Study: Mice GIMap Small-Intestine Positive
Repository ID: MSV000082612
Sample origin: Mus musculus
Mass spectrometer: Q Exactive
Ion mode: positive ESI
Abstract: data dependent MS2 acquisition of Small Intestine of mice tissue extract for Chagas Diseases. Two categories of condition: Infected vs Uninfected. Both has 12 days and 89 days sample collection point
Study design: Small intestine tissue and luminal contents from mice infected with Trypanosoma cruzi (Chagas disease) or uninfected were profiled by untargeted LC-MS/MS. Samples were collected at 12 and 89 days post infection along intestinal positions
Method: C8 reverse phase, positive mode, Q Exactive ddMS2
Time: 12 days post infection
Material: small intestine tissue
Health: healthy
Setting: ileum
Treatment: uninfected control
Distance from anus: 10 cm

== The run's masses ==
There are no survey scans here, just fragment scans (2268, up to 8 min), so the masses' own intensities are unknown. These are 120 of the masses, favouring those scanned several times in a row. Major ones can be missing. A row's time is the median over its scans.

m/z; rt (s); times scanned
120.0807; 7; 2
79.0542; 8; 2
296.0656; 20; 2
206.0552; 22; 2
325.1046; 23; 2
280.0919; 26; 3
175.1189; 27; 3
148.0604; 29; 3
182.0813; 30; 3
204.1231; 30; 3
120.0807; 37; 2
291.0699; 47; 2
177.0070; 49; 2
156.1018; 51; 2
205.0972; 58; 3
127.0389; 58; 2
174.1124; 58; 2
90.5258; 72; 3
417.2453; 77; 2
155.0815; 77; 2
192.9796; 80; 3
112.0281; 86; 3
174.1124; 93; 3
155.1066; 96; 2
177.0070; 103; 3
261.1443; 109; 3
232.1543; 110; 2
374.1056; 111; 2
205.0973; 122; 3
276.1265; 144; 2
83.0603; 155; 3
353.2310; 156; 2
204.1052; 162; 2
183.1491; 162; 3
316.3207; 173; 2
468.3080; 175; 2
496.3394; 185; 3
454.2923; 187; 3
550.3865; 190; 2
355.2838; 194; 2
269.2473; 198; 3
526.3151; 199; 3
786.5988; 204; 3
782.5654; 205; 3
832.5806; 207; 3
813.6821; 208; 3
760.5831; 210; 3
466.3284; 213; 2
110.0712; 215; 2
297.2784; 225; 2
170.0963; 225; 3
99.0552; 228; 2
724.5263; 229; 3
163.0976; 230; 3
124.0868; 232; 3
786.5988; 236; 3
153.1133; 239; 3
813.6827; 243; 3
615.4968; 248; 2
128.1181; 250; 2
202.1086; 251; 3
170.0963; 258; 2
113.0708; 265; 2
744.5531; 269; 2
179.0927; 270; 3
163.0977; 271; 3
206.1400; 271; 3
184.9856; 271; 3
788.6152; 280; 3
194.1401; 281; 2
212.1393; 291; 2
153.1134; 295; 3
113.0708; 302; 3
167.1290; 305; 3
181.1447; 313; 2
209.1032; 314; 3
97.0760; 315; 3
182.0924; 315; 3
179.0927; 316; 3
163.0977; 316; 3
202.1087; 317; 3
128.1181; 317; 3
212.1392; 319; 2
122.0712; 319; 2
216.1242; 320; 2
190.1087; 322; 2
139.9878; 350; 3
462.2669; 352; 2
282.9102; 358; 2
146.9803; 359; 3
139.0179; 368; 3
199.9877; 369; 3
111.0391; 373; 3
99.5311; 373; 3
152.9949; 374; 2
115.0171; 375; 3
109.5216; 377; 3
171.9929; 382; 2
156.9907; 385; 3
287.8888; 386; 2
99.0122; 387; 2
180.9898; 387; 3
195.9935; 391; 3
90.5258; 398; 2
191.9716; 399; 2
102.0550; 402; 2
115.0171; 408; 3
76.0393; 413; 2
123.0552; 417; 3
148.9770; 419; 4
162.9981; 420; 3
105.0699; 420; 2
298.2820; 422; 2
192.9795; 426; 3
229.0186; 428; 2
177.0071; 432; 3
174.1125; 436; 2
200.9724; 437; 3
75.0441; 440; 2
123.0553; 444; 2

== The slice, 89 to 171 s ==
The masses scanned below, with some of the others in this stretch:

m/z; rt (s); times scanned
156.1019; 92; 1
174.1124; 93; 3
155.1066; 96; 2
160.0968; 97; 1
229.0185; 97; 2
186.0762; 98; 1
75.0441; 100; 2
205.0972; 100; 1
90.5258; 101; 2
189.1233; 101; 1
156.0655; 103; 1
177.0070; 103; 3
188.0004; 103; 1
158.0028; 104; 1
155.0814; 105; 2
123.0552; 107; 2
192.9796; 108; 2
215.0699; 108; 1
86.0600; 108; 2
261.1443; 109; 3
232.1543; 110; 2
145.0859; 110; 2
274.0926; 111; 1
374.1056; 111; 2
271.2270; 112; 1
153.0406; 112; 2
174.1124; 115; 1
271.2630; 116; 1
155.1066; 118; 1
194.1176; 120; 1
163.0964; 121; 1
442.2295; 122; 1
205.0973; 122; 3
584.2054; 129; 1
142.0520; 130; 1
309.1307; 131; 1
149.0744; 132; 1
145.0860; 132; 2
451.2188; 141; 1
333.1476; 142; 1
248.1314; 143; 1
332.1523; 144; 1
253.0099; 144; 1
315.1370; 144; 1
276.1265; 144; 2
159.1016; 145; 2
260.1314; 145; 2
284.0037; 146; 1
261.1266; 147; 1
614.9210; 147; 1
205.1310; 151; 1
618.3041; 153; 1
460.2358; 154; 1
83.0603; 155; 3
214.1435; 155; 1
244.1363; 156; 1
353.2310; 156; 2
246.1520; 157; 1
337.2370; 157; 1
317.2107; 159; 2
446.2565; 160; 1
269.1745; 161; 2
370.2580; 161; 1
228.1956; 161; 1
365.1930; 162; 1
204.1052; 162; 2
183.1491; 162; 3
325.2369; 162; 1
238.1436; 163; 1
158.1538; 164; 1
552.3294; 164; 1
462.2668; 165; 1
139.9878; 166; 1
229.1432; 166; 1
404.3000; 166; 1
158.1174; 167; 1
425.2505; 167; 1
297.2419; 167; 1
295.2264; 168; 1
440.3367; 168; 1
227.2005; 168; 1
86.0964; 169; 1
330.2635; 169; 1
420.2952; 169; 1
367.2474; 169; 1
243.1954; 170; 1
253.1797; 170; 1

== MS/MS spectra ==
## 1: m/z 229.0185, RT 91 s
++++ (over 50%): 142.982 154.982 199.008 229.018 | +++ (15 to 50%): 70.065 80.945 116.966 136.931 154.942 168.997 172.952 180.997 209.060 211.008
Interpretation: Losses from the precursor: H2O to 211.008, CH2O to 199.008, C2H4O2 to 168.997.

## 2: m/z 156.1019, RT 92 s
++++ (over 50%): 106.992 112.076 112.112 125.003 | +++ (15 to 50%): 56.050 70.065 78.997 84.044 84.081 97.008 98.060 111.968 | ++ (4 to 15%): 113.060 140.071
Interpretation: The ion is C8H14NO2+. Estimated probability 0.97.
Annotated peaks: m/z 56.050 C3H6N+; m/z 70.065 C4H8N+ (loss of C4H6O2); m/z 84.044 C4H6NO+ (loss of C4H8O); m/z 84.081 C5H10N+ (loss of C3H4O2); m/z 98.060 C5H8NO+ (loss of C3H6O); m/z 112.076 C6H10NO+ (loss of C2H4O); m/z 112.112 C7H14N+ (loss of CO2); m/z 113.060 C6H9O2+ (loss of C2H5N); m/z 140.071 C7H10NO2+ (loss of CH4)
Ranked candidates for C8H15NO3 [M+H-H2O]+: CC(=O)CC(C)NC(C)C(=O)O: 0.05; N-acetyl-l-leucine, CC(=O)NC(CC(C)C)C(=O)O: 0.05; none of these: 0.90

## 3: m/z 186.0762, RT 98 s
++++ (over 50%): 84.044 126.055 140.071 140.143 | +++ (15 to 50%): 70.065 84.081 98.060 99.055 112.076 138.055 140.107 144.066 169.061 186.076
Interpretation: The ion is C8H12NO4+. Estimated probability 1.00.
Annotated peaks: m/z 70.065 C4H8N+; m/z 84.044 C4H6NO+; m/z 84.081 C5H10N+; m/z 98.060 C5H8NO+ (loss of C3H4O3); m/z 112.076 C6H10NO+ (loss of C2H2O3); m/z 126.055 C6H8NO2+ (loss of C2H4O2); m/z 138.055 C7H8NO2+ (loss of CH4O2); m/z 140.071 C7H10NO2+ (loss of CH2O2); m/z 144.066 C6H10NO3+ (loss of C2H2O); m/z 186.076 precursor
Ranked candidates: CC(=O)NC1C2OCC(O2)C(O)C1O as [M+H-H2O]+: 0.08; N-Acetyl-D-Mannosamine, CC(=O)NC(C=O)C(O)C(O)C(O)CO as [M+H-2H2O]+: 0.03; none of these: 0.89

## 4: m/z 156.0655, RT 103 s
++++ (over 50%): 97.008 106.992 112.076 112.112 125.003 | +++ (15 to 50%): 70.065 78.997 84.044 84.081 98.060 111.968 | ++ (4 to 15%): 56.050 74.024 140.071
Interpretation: Best ion formula, uncertain: C7H10NO3+. This ion alone may not settle the call. Some main peaks are unassigned, so the spectrum may be mixed.

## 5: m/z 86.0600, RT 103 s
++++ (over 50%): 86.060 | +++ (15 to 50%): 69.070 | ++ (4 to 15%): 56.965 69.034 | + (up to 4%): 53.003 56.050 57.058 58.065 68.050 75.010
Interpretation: Likely formula C4H7NO ([M+H]+, ion C4H8NO+).

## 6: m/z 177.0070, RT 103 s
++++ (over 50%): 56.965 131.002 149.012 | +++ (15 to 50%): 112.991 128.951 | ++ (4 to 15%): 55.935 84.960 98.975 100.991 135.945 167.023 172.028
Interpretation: Reads as calcium adduct ion (CaC4H9O5+). Estimated probability 0.95.

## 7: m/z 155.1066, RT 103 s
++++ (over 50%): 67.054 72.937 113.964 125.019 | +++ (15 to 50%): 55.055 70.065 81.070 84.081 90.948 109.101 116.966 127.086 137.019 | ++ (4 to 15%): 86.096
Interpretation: Losses from the precursor: CH2O2 to 109.101. Low-mass fragments fit 127.086 C6H11N2O+, 109.101 C8H13+, 86.096 C5H12N+, 84.081 C5H10N+, 81.070 C6H9+, 67.054 C5H7+, 55.055 C4H7+. Often a marker: 84.081 (lysine or pipecolate immonium); isomers are possible.

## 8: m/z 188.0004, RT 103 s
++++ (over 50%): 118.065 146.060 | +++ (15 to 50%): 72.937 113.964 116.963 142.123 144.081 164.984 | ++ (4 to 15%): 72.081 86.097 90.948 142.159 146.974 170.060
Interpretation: Reads as iron adduct ion (FeC5H10NO3+). Estimated probability 0.95.

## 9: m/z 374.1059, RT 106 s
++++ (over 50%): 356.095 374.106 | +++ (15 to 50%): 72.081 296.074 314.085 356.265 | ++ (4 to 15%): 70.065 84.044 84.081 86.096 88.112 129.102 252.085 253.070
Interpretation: Likely formula C13H21NO10 ([M+Na]+, ion C13H21NNaO10+). Estimated probability 0.94.
Annotated peaks: m/z 70.065 C4H8N+; m/z 72.081 C4H10N+; m/z 84.044 C4H6NO+; m/z 84.081 C5H10N+; m/z 86.096 C5H12N+; m/z 88.112 C5H14N+; m/z 252.085 C10H15NNaO5+; m/z 253.070 C12H13O6+; m/z 296.074 C11H15NNaO7+ (loss of C2H6O3); m/z 314.085 C11H17NNaO8+ (loss of C2H4O2); m/z 356.095 C13H19NNaO9+ (loss of H2O); m/z 374.106 precursor
Ranked candidates for C13H21NO10 [M+Na]+: N-Acetyl-9-O-acetylneuraminic acid, CC(=O)NC1C(O)CC(O)(C(=O)O)OC1C(O)C(O)COC(C)=O: 0.21; CC(=O)NC1C(OC(C)=O)CC(O)(C(=O)O)OC1C(O)C(O)CO: 0.18; 7-O-Acetyl-N-acetylneuraminic acid, CC(=O)NC1C(O)CC(O)(C(=O)O)OC1C(OC(C)=O)C(O)CO: 0.11; CC(=O)N(C(C)=O)C1C(O)CC(O)(C(=O)O)OC1C(O)C(O)CO: 0.04; none of these: 0.46

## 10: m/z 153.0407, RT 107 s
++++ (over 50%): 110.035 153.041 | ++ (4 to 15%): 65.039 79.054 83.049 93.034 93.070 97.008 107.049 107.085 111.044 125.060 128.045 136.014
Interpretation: Likely formula C5H4N4O2 ([M+H]+, ion C5H5N4O2+).

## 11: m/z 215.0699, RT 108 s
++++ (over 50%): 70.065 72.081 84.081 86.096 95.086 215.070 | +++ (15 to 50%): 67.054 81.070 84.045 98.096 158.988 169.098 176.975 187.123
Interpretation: Low-mass fragments fit 98.096 C6H12N+, 95.086 C7H11+, 86.096 C5H12N+, 84.081 C5H10N+, 84.045 C4H6NO+, 81.070 C6H9+, 72.081 C4H10N+, 70.065 C4H8N+, 67.054 C5H7+. Often a marker: 86.096 (leucine or isoleucine immonium), 84.081 (lysine or pipecolate immonium), 84.045 (glutamate or glutamine fragment); isomers are possible.

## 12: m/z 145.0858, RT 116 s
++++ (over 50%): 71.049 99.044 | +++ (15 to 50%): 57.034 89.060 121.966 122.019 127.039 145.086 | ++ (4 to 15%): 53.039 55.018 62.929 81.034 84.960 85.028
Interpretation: The ion is C7H13O3+. Estimated probability 1.00.
Annotated peaks: m/z 53.039 C4H5+ (loss of C3H8O3); m/z 55.018 C3H3O+ (loss of C4H10O2); m/z 57.034 C3H5O+ (loss of C4H8O2); m/z 71.049 C4H7O+ (loss of C3H6O2); m/z 81.034 C5H5O+; m/z 85.028 C4H5O2+ (loss of C3H8O); m/z 89.060 C4H9O2+ (loss of C3H4O); m/z 99.044 C5H7O2+ (loss of C2H6O); m/z 145.086 precursor
Ranked candidates: 1-butyrylglycerol, CCCC(=O)OCC(O)CO as [M+H-H2O]+: 0.21; 3-oxopropyl butanoate, CCCC(=O)OCCC=O as [M+H]+: 0.03; none of these: 0.76

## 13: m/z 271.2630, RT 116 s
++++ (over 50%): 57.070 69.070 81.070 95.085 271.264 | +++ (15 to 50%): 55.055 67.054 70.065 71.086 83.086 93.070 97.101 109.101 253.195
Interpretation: Low-mass fragments fit 97.101 C7H13+, 83.086 C6H11+, 71.086 C5H11+, 70.065 C4H8N+, 69.070 C5H9+, 67.054 C5H7+, 57.070 C4H9+, 55.055 C4H7+. Often a marker: 70.065 (proline immonium); isomers are possible.

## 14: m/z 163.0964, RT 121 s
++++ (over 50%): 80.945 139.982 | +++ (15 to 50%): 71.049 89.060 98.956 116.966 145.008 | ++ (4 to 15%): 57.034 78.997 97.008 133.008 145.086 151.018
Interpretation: The ion is C7H15O4+. Some main peaks are unassigned, so the spectrum may be mixed.

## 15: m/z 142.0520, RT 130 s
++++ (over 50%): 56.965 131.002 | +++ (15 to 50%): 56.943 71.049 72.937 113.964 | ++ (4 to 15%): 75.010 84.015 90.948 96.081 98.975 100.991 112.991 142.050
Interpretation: Unassigned.

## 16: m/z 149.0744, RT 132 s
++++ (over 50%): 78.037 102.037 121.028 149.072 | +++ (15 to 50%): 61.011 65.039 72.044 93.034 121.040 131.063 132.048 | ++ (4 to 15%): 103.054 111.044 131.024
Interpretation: [M+H]+ of C5H12N2OS, probably 3-amino-N-(2-sulfanylethyl)propanamide, NCCC(=O)NCCS. Estimated probability 0.75.
Annotated peaks: m/z 61.011 C2H5S+ (loss of C3H8N2O); m/z 65.039 C5H5+; m/z 72.044 C3H6NO+ (loss of C2H7NS); m/z 78.037 C2H8NS+ (loss of C3H5NO); m/z 102.037 C4H8NS+ (loss of CH5NO); m/z 131.063 C5H11N2S+ (loss of H2O); m/z 132.048 C5H10NOS+ (loss of NH3)
Ranked candidates for C5H12N2OS [M+H]+: 3-amino-N-(2-sulfanylethyl)propanamide, NCCC(=O)NCCS: 0.75; none of these: 0.25

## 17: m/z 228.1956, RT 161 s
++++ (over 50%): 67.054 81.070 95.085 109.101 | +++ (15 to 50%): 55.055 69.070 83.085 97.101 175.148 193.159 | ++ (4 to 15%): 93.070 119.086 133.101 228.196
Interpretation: The ion is C13H26NO2+. Estimated probability 1.00.
Annotated peaks: m/z 55.055 C4H7+; m/z 67.054 C5H7+; m/z 69.070 C5H9+; m/z 81.070 C6H9+; m/z 83.085 C6H11+; m/z 93.070 C7H9+; m/z 95.085 C7H11+; m/z 97.101 C7H13+; m/z 109.101 C8H13+; m/z 119.086 C9H11+; m/z 133.101 C10H13+; m/z 175.148 C13H19+ (loss of 2 H2O + NH3); m/z 193.159 C13H21O+ (loss of H2O + NH3); m/z 228.196 precursor

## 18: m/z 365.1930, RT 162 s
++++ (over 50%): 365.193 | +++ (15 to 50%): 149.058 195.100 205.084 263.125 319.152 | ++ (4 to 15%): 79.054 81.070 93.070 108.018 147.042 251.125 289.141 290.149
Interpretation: Likely formula C18H30O6 ([M+Na]+, ion C18H30NaO6+). Estimated probability 0.99.
Annotated peaks: m/z 79.054 C6H7+; m/z 81.070 C6H9+; m/z 93.070 C7H9+; m/z 147.042 C7H8NaO2+; m/z 149.058 C7H10NaO2+; m/z 195.100 C9H16NaO3+; m/z 205.084 C10H14NaO3+; m/z 251.125 C12H20NaO4+; m/z 263.125 C13H20NaO4+; m/z 289.141 C15H22NaO4+ (loss of C3H8O2); m/z 290.149 C15H23NaO4+•; m/z 319.152 C16H24NaO5+ (loss of C2H6O); m/z 365.193 precursor

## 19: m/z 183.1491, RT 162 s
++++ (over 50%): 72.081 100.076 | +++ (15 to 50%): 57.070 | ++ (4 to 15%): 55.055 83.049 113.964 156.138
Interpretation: The ion is C10H19N2O+. Estimated probability 1.00.
Annotated peaks: m/z 55.055 C4H7+; m/z 57.070 C4H9+; m/z 72.081 C4H10N+; m/z 83.049 C5H7O+; m/z 100.076 C5H10NO+ (loss of C5H9N); m/z 156.138 C9H18NO+ (loss of HCN)

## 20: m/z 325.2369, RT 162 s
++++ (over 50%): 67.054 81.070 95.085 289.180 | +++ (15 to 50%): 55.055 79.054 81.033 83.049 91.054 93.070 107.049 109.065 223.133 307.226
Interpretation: The ion is C19H33O4+. Estimated probability 1.00.
Annotated peaks: m/z 55.055 C4H7+; m/z 67.054 C5H7+; m/z 79.054 C6H7+; m/z 81.033 C5H5O+; m/z 81.070 C6H9+; m/z 83.049 C5H7O+; m/z 91.054 C7H7+; m/z 93.070 C7H9+; m/z 95.085 C7H11+; m/z 107.049 C7H7O+; m/z 109.065 C7H9O+; m/z 223.133 C13H19O3+; m/z 307.226 C19H31O3+ (loss of H2O)

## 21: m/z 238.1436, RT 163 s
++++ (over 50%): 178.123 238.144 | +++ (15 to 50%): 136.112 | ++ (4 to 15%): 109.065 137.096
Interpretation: Likely formula C13H19NO3 ([M+H]+, ion C13H20NO3+). Estimated probability 0.88. Likely class: Azoles.
Annotated peaks: m/z 109.065 C7H9O+; m/z 136.112 C9H14N+; m/z 137.096 C9H13O+; m/z 178.123 C11H16NO+ (loss of C2H4O2); m/z 238.144 precursor

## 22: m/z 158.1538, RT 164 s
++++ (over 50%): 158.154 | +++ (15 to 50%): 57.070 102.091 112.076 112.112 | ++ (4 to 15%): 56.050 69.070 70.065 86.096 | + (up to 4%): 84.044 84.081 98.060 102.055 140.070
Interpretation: Likely formula C9H19NO ([M+H]+, ion C9H20NO+). Estimated probability 0.99.
Annotated peaks: m/z 56.050 C3H6N+; m/z 57.070 C4H9+; m/z 69.070 C5H9+ (loss of C4H11NO); m/z 70.065 C4H8N+ (loss of C5H12O); m/z 84.081 C5H10N+ (loss of C4H10O); m/z 86.096 C5H12N+ (loss of C4H8O); m/z 102.091 C5H12NO+ (loss of C4H8); m/z 112.112 C7H14N+ (loss of C2H6O); m/z 158.154 precursor
Ranked candidates for C9H19NO [M+H]+: N,N-dibutylformamide, CCCCN(C=O)CCCC: 0.12; N-(2-methylpropyl)pentanamide, CCCCC(=O)NCC(C)C: 0.04; none of these: 0.84

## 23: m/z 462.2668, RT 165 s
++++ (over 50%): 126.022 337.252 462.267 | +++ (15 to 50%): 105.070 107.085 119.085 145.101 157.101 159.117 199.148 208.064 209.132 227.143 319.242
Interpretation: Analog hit: Taurocholic acid | CC(CCC(=O)NCCS(=O)(=O)O)C1CCC2C3C(O)CC4CC(O)CCC4(C)C3CC(O)C12C | [M+H-2H2O]+ | delta -18.0106 | -H2O. 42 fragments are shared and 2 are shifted. Ion formula C26H40NO4S+.
Annotated peaks: m/z 105.070 C8H9+; m/z 107.085 C8H11+; m/z 119.085 C9H11+; m/z 126.022 C2H8NO3S+; m/z 145.101 C11H13+; m/z 157.101 C12H13+; m/z 159.117 C12H15+; m/z 199.148 C15H19+; m/z 208.064 C7H14NO4S+; m/z 209.132 C16H17+; m/z 319.242 C24H31+; m/z 337.252 C24H33O+; m/z 462.267 precursor

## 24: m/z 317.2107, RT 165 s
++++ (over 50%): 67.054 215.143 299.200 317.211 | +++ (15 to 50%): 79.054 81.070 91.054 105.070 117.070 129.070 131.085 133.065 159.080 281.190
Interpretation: The ion is C20H29O3+. Estimated probability 1.00.
Annotated peaks: m/z 67.054 C5H7+; m/z 79.054 C6H7+; m/z 81.070 C6H9+; m/z 91.054 C7H7+; m/z 105.070 C8H9+; m/z 117.070 C9H9+; m/z 129.070 C10H9+; m/z 131.085 C10H11+; m/z 133.065 C9H9O+; m/z 159.080 C11H11O+; m/z 215.143 C15H19O+; m/z 281.190 C20H25O+ (loss of 2 H2O); m/z 299.200 C20H27O2+ (loss of H2O); m/z 317.211 precursor

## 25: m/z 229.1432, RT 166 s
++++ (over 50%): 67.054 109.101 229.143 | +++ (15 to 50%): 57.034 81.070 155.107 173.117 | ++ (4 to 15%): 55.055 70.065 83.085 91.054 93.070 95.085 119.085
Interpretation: Likely formula C12H20O4 ([M+H]+, ion C12H21O4+). Estimated probability 0.94.
Annotated peaks: m/z 55.055 C4H7+; m/z 57.034 C3H5O+; m/z 67.054 C5H7+; m/z 81.070 C6H9+; m/z 83.085 C6H11+; m/z 91.054 C7H7+; m/z 93.070 C7H9+; m/z 95.085 C7H11+; m/z 109.101 C8H13+; m/z 119.085 C9H11+; m/z 155.107 C9H15O2+ (loss of C3H6O2); m/z 173.117 C9H17O3+ (loss of C3H4O); m/z 229.143 precursor

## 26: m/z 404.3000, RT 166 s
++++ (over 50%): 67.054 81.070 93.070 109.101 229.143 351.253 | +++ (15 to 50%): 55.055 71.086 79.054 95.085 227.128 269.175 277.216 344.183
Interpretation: Likely formula C21H38O6 ([M+NH4]+, ion C21H42NO6+). Estimated probability 0.97.
Annotated peaks: m/z 55.055 C4H7+; m/z 67.054 C5H7+; m/z 71.086 C5H11+; m/z 79.054 C6H7+; m/z 81.070 C6H9+; m/z 93.070 C7H9+; m/z 95.085 C7H11+; m/z 109.101 C8H13+; m/z 229.143 C12H21O4+; m/z 277.216 C18H29O2+; m/z 351.253 C21H35O4+ (loss of 2 H2O + NH3)

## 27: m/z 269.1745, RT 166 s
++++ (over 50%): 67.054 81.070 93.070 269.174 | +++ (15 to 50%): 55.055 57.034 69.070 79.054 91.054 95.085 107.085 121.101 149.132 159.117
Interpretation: The ion is C15H25O4+. Estimated probability 1.00.
Annotated peaks: m/z 55.055 C4H7+; m/z 57.034 C3H5O+; m/z 67.054 C5H7+; m/z 69.070 C5H9+; m/z 79.054 C6H7+; m/z 81.070 C6H9+; m/z 91.054 C7H7+; m/z 93.070 C7H9+; m/z 95.085 C7H11+; m/z 107.085 C8H11+; m/z 121.101 C9H13+; m/z 149.132 C11H17+; m/z 159.117 C12H15+; m/z 269.174 precursor

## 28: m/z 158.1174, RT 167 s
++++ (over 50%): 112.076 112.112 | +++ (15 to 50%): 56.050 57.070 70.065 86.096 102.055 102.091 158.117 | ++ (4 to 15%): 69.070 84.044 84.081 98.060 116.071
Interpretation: The ion is C8H16NO2+. Estimated probability 1.00.
Annotated peaks: m/z 56.050 C3H6N+; m/z 57.070 C4H9+; m/z 69.070 C5H9+ (loss of C3H7NO2); m/z 70.065 C4H8N+ (loss of C4H8O2); m/z 84.044 C4H6NO+ (loss of C4H10O); m/z 84.081 C5H10N+ (loss of C3H6O2); m/z 86.096 C5H12N+ (loss of C3H4O2); m/z 98.060 C5H8NO+ (loss of C3H8O); m/z 102.055 C4H8NO2+ (loss of C4H8); m/z 102.091 C5H12NO+ (loss of C3H4O); m/z 112.076 C6H10NO+ (loss of C2H6O); m/z 112.112 C7H14N+ (loss of CH2O2); m/z 116.071 C5H10NO2+ (loss of C3H6); m/z 158.117 precursor

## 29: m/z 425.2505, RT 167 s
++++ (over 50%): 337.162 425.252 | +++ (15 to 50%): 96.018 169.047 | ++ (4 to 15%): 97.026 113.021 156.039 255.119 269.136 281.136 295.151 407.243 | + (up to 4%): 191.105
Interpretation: Likely formula C21H38O7 ([M+Na]+, ion C21H38NaO7+). Estimated probability 0.93.
Annotated peaks: m/z 97.026 C3H6NaO2+; m/z 113.021 C3H6NaO3+; m/z 169.047 C6H10NaO4+; m/z 191.105 C10H16NaO2+; m/z 255.119 C11H20NaO5+; m/z 269.136 C12H22NaO5+; m/z 281.136 C13H22NaO5+; m/z 295.151 C14H24NaO5+; m/z 337.162 C16H26NaO6+ (loss of C5H12O); m/z 425.252 precursor

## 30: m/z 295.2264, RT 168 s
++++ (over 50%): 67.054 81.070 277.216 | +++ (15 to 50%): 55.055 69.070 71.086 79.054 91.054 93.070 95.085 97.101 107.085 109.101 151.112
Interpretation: The ion is C18H31O3+. Estimated probability 1.00.
Annotated peaks: m/z 55.055 C4H7+; m/z 67.054 C5H7+; m/z 69.070 C5H9+; m/z 71.086 C5H11+; m/z 79.054 C6H7+; m/z 81.070 C6H9+; m/z 91.054 C7H7+; m/z 93.070 C7H9+; m/z 95.085 C7H11+; m/z 97.101 C7H13+; m/z 107.085 C8H11+; m/z 109.101 C8H13+; m/z 151.112 C10H15O+; m/z 277.216 C18H29O2+ (loss of H2O)

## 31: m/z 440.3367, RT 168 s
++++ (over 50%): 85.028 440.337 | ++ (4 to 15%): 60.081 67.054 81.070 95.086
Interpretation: Level 3: CAR 18:2;O | C25H45NO5 | [M+H]+.
Annotated peaks: m/z 60.081 C3H10N+; m/z 67.054 C5H7+; m/z 81.070 C6H9+; m/z 85.028 C4H5O2+; m/z 95.086 C7H11+; m/z 440.337 precursor

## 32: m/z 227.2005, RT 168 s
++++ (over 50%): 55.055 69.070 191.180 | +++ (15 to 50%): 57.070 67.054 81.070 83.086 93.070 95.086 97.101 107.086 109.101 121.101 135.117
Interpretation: The ion is C14H27O2+. Estimated probability 1.00.
Annotated peaks: m/z 55.055 C4H7+; m/z 57.070 C4H9+; m/z 67.054 C5H7+; m/z 69.070 C5H9+; m/z 81.070 C6H9+; m/z 83.086 C6H11+; m/z 93.070 C7H9+; m/z 95.086 C7H11+; m/z 97.101 C7H13+; m/z 107.086 C8H11+; m/z 109.101 C8H13+; m/z 121.101 C9H13+; m/z 191.180 C14H23+ (loss of 2 H2O)

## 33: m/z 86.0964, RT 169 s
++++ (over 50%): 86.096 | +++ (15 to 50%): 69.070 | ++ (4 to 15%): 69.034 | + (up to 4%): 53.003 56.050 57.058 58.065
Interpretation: The ion is C5H12N+. Estimated probability 1.00.
Annotated peaks: m/z 56.050 C3H6N+ (loss of C2H6); m/z 58.065 C3H8N+ (loss of C2H4); m/z 69.070 C5H9+ (loss of NH3); m/z 86.096 precursor

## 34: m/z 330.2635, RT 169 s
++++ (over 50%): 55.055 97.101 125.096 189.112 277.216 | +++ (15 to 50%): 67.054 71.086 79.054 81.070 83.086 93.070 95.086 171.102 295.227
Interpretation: The ion is C18H36NO4+. Estimated probability 1.00. Likely class: Fatty Acyls.
Annotated peaks: m/z 55.055 C4H7+; m/z 67.054 C5H7+; m/z 71.086 C5H11+; m/z 79.054 C6H7+; m/z 81.070 C6H9+; m/z 83.086 C6H11+; m/z 93.070 C7H9+; m/z 95.086 C7H11+; m/z 97.101 C7H13+; m/z 125.096 C8H13O+; m/z 171.102 C9H15O3+; m/z 189.112 C9H17O4+; m/z 277.216 C18H29O2+ (loss of 2 H2O + NH3); m/z 295.227 C18H31O3+ (loss of H2O + NH3)

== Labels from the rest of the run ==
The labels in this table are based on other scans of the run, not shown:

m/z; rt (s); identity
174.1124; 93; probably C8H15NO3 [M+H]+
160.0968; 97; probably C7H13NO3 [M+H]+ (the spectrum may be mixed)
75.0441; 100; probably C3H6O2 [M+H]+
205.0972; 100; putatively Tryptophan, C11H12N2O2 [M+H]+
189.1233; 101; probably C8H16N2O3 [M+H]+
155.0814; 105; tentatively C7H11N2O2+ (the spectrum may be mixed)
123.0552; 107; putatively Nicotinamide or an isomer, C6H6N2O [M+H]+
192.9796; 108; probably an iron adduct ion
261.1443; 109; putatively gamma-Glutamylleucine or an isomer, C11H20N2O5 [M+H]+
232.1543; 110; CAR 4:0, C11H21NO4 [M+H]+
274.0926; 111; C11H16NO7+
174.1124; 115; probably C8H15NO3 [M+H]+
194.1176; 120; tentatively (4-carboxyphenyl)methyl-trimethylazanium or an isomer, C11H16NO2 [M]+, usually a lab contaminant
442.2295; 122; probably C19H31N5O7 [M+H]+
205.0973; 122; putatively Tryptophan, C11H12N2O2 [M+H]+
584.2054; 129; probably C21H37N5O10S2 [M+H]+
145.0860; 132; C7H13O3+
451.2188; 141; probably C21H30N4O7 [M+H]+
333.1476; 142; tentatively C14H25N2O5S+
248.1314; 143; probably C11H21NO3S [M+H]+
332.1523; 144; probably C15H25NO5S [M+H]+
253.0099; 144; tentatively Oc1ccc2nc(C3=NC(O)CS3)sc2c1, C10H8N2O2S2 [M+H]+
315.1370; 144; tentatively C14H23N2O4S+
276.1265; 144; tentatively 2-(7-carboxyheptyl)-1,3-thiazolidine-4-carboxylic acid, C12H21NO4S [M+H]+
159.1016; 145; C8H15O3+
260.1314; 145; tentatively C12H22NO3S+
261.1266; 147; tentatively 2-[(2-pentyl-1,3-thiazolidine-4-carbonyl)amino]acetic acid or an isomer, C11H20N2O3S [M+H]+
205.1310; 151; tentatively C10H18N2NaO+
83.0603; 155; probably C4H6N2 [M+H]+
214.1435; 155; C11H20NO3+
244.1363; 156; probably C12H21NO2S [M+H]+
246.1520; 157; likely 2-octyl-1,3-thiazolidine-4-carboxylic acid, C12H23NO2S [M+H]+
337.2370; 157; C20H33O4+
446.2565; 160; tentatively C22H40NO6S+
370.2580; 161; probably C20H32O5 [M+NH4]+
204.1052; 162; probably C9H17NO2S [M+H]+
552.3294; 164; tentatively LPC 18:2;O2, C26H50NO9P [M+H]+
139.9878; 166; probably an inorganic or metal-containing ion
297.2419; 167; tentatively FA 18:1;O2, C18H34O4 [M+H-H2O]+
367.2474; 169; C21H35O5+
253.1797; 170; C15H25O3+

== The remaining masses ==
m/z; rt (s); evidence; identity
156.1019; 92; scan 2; C8H14NO2+
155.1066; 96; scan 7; unlabelled
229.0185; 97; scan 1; unlabelled
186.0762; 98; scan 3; C8H12NO4+
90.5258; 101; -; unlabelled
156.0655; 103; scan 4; tentatively C7H10NO3+ (the spectrum may be mixed)
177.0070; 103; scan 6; probably a calcium adduct ion
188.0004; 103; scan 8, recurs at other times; probably an iron adduct ion (perhaps background, or a peak's tail)
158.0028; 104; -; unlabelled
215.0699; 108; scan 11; unlabelled
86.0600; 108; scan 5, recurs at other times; probably C4H7NO [M+H]+ (perhaps background, or a peak's tail)
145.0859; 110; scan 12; C7H13O3+
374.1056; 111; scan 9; probably C13H21NO10 [M+Na]+
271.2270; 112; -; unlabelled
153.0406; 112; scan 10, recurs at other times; probably C5H4N4O2 [M+H]+ (perhaps background, or a peak's tail)
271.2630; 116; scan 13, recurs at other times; unlabelled (perhaps background, or a peak's tail)
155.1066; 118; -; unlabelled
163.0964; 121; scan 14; probably C7H15O4+ (the spectrum may be mixed)
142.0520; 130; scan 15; unlabelled
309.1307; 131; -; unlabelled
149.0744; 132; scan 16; likely 3-amino-N-(2-sulfanylethyl)propanamide, C5H12N2OS [M+H]+
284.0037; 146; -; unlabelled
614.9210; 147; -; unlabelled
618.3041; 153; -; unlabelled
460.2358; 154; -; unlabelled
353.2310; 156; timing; probably [M+H]+ of the molecule that gives 370.2580 (C20H32O5)
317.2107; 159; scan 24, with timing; probably [M+H-2H2O]+ of the molecule that gives 370.2580 (C20H32O5)
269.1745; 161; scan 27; C15H25O4+
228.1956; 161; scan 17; C13H26NO2+
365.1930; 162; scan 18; probably C18H30O6 [M+Na]+
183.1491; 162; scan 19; C10H19N2O+
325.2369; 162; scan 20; C19H33O4+
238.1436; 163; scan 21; probably C13H19NO3 [M+H]+
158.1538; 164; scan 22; probably C9H19NO [M+H]+
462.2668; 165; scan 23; C26H40NO4S+
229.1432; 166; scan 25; probably C12H20O4 [M+H]+
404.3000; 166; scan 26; probably C21H38O6 [M+NH4]+
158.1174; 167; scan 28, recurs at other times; C8H16NO2+ (perhaps background, or a peak's tail)
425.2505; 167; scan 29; probably C21H38O7 [M+Na]+
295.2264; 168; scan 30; C18H31O3+
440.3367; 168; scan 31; CAR 18:2;O, C25H45NO5 [M+H]+
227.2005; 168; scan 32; C14H27O2+
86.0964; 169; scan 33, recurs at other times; C5H12N+ (perhaps background, or a peak's tail)
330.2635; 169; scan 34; C18H36NO4+
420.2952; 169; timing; probably [M+NH4]+ of the molecule that gives 425.2505 (C21H38O7)
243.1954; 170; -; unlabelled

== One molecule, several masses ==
- At 161 s, 3 masses probably come from one molecule, C20H32O5: 370.2580 [M+NH4]+, 353.2310 [M+H]+ and 317.2107 [M+H-2H2O]+.
- At 167 s, 2 masses probably come from one molecule, C21H38O7: 425.2505 [M+Na]+ and 420.2952 [M+NH4]+.